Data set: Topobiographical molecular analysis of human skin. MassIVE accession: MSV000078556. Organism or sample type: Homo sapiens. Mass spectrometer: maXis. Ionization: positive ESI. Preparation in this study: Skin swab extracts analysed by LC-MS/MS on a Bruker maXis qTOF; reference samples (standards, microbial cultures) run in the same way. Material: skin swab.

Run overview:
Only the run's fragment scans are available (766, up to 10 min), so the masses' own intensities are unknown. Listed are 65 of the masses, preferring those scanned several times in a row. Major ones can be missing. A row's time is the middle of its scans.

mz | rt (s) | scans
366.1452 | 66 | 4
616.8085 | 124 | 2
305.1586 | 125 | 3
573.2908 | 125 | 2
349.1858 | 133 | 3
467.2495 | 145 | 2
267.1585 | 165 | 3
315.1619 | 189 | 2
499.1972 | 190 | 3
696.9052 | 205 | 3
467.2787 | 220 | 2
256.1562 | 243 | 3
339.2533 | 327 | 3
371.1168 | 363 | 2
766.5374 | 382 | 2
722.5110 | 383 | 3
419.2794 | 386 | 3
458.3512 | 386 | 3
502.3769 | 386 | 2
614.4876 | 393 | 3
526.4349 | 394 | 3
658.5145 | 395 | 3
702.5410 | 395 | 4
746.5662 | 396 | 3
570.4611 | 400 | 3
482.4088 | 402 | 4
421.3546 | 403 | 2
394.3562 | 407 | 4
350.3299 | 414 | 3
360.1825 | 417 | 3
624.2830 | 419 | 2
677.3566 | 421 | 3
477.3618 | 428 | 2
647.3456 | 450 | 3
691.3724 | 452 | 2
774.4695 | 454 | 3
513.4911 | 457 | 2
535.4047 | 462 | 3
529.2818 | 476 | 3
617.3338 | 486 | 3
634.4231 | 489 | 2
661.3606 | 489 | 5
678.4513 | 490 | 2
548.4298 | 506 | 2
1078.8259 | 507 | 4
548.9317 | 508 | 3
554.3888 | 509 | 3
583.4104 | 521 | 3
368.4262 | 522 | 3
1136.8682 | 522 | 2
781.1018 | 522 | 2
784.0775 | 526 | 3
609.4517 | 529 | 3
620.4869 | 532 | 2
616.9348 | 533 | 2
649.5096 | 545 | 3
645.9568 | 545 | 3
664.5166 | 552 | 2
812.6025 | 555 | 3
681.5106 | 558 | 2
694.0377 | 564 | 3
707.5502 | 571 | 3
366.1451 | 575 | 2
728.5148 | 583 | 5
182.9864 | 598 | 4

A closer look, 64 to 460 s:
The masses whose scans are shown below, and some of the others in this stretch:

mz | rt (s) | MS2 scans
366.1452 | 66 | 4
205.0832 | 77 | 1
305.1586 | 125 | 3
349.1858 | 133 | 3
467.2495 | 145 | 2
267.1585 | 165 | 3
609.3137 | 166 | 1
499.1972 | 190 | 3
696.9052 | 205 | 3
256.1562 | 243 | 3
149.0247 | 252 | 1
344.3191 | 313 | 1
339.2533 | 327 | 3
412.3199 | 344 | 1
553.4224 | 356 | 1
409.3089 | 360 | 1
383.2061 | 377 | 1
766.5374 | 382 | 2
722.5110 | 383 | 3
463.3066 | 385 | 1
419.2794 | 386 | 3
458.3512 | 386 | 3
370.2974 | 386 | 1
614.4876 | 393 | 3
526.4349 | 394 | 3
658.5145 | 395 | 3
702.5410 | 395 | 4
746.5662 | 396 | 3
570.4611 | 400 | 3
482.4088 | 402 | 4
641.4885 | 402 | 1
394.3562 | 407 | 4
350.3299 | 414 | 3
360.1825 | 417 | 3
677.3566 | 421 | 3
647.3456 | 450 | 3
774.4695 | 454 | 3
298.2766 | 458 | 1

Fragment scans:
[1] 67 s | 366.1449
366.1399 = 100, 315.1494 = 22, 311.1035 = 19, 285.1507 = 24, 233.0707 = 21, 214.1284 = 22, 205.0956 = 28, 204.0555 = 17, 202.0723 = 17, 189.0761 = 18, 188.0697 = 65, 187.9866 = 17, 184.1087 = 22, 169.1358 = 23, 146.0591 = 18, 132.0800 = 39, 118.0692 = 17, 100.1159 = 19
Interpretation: Tentatively CC(=O)c1ccc(NC(=O)NC(Cc2c[nH]c3ccccc23)C(=O)O)cc1 (C20H19N3O4, [M+H]+). (p = 0.60).
Candidates for C20H19N3O4 [M+H]+, with the chance of each:
  0.60 CC(=O)c1ccc(NC(=O)NC(Cc2c[nH]c3ccccc23)C(=O)O)cc1
  0.40 something else
Peaks:
  132.0800 = C9H10N+
  146.0591 = C9H8NO+
  188.0697 = C11H10NO2+
  205.0956 = C11H13N2O2+
  233.0707 = C15H9N2O+
  366.1399 = C20H20N3O4+ (precursor)

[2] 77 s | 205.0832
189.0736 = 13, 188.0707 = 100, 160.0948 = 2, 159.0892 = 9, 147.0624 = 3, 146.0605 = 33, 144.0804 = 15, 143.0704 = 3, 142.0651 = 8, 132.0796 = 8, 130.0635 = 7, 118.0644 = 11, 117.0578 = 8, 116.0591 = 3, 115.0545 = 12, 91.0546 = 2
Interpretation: Tentative composition C10H14NaO3+. This ion alone may not settle the call. Some main peaks are unassigned, so the spectrum may be mixed.

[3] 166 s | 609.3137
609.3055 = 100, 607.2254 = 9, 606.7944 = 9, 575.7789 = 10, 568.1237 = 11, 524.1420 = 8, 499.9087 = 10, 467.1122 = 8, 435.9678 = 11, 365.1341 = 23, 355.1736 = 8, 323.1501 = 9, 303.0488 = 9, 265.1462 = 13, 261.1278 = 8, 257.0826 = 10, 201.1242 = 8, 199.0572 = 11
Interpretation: Tentative composition C26H50NaO14+. This ion alone may not settle the call.

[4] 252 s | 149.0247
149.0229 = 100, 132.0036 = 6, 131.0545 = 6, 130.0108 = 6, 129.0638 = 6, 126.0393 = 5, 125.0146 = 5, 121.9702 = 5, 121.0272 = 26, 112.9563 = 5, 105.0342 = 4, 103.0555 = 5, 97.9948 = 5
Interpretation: Ion formula C8H5O3+; adduct and structure open. This scan alone may not settle the call.

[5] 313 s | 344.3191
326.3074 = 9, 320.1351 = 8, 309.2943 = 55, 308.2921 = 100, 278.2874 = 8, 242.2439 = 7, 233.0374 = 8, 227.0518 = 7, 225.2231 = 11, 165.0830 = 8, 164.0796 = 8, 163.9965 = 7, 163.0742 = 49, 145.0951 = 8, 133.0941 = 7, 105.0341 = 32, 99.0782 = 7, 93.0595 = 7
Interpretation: Tentative composition C20H42NO3+.

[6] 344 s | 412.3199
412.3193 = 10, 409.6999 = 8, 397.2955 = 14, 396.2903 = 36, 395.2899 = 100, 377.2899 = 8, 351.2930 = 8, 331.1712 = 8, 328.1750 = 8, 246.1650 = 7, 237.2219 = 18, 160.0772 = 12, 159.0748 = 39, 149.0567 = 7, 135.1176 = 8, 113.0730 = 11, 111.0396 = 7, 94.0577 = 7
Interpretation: Tentative composition C22H42N3O4+. This scan alone may not settle the call. (p = 0.78).
Peaks:
  135.1176 = C10H15+
  159.0748 = C6H11N2O3+
  237.2219 = C16H29O+
  395.2899 = C22H39N2O4+ (NH3 lost)
  412.3193 = C22H42N3O4+ (precursor)

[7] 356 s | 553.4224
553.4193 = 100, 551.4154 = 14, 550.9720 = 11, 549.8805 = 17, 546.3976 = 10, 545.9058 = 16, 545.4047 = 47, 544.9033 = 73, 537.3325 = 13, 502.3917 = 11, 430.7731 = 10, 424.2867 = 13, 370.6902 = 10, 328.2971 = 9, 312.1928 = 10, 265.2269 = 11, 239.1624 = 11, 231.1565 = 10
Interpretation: Tentative composition C36H57O4+. This ion alone may not settle the call. Some main peaks are unassigned, so the spectrum may be mixed.

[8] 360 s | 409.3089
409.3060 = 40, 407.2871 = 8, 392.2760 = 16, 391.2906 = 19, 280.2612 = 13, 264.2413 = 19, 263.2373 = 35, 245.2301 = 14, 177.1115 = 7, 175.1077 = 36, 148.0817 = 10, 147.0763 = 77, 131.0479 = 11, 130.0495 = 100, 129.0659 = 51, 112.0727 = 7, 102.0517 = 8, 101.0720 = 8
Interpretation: Ion C23H41N2O4+, likely [M+H]+ of C23H40N2O4; structure open. (p = 0.72).
Peaks:
  101.0720 = C4H9N2O+
  129.0659 = C5H9N2O2+
  130.0495 = C5H8NO3+
  131.0479 = C9H7O+
  147.0763 = C5H11N2O3+
  175.1077 = C7H15N2O3+
  263.2373 = C18H31O+
  280.2612 = C18H34NO+
  391.2906 = C23H39N2O3+ (H2O lost)
  392.2760 = C23H38NO4+ (NH3 lost)
  409.3060 = C23H41N2O4+ (precursor)

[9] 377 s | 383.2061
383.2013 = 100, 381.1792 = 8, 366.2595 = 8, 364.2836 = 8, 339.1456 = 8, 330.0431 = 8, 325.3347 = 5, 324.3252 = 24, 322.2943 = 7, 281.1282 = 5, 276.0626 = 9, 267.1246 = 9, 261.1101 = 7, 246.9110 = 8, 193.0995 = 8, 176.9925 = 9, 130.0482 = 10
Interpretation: Tentative composition C18H32NaO7+. This ion alone may not settle the call.

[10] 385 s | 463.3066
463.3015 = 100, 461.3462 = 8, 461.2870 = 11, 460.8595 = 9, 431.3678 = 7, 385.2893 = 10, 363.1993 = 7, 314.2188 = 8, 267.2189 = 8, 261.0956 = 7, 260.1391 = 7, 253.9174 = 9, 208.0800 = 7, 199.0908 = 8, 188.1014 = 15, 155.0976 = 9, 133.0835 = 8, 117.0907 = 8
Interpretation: Ion formula C25H44NaO6+; adduct and structure open. This ion alone may not settle the call.

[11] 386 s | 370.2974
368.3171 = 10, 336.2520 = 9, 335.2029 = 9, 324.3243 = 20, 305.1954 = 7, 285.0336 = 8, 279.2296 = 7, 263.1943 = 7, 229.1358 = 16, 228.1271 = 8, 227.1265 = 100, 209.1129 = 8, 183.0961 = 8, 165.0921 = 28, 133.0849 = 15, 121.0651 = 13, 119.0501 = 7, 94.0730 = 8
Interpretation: Tentative composition C21H40NO4+. (p = 0.58).
Peaks:
  119.0501 = C8H7O+
  121.0651 = C8H9O+
  227.1265 = C12H19O4+
  279.2296 = C18H31O2+ (C3H9NO2 lost)
  336.2520 = C20H34NO3+

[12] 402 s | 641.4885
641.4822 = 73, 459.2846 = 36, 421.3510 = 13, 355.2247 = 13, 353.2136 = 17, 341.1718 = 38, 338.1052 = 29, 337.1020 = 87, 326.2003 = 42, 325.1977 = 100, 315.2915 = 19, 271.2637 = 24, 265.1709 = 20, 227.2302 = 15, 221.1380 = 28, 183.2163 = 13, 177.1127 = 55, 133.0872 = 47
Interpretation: Ion C33H69O11+, likely [M+H]+ of C33H68O11; structure open.

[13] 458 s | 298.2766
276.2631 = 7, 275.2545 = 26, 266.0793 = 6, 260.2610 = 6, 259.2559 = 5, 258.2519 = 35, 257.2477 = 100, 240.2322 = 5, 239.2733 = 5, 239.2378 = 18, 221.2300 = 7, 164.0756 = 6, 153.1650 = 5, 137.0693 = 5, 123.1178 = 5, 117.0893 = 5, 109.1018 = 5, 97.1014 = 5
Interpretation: Tentative composition C18H36NO2+. This scan alone may not settle the call. (p = 0.79).
Peaks:
  97.1014 = C7H13+
  109.1018 = C8H13+
  117.0893 = C6H13O2+
  123.1178 = C9H15+
  239.2378 = C16H31O+ (C2H5NO lost)
  239.2733 = C17H35+ (CHNO2 lost)
  240.2322 = C15H30NO+ (C3H6O lost)
  257.2477 = C16H33O2+ (C2H3N lost)

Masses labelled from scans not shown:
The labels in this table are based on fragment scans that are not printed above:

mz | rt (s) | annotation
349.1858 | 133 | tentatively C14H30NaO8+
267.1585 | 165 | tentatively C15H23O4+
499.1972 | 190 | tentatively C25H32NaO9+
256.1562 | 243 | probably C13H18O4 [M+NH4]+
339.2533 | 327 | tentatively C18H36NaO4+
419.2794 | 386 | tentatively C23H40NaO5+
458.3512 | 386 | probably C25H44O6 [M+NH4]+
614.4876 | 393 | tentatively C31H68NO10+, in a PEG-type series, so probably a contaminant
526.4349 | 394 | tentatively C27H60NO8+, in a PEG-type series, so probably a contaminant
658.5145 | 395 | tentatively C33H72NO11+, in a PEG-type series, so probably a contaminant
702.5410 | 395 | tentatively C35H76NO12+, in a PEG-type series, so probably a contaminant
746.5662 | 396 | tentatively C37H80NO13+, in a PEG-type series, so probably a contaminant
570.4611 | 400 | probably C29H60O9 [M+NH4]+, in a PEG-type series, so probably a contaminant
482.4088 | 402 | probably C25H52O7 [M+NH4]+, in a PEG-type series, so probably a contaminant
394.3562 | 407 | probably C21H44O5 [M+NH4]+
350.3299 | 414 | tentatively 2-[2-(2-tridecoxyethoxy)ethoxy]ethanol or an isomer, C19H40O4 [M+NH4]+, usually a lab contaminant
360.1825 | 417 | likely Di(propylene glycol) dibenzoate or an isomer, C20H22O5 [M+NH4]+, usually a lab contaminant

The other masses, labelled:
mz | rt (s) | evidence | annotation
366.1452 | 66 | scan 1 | tentatively CC(=O)c1ccc(NC(=O)NC(Cc2c[nH]c3ccccc23)C(=O)O)cc1, C20H19N3O4 [M+H]+
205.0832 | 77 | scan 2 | tentatively C10H14NaO3+ (the spectrum may be mixed)
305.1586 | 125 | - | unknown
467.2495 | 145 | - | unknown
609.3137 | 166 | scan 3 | tentatively C26H50NaO14+
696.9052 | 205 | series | probably an ethoxylated polymer, one of a series 44.026 Da apart in neutral mass
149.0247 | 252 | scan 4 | probably C8H5O3+
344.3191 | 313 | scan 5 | tentatively C20H42NO3+
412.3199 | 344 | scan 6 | tentatively C22H42N3O4+
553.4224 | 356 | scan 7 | tentatively C36H57O4+ (the spectrum may be mixed)
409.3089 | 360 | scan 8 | probably C23H40N2O4 [M+H]+
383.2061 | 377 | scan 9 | tentatively C18H32NaO7+
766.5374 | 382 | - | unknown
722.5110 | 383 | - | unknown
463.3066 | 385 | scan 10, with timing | probably [M+Na]+ of the molecule that gives 458.3512 (C25H44O6)
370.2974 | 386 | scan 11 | tentatively C21H40NO4+
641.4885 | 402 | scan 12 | probably C33H68O11 [M+H]+
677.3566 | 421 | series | probably an ethoxylated polymer, one of a series 44.026 Da apart in neutral mass
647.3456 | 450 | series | probably an ethoxylated polymer, one of a series 44.026 Da apart in neutral mass
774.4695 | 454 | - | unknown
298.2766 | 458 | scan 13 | tentatively C18H36NO2+

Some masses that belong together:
- At 386 s, 2 masses probably come from one molecule, C25H44O6: 458.3512 [M+NH4]+ and 463.3066 [M+Na]+.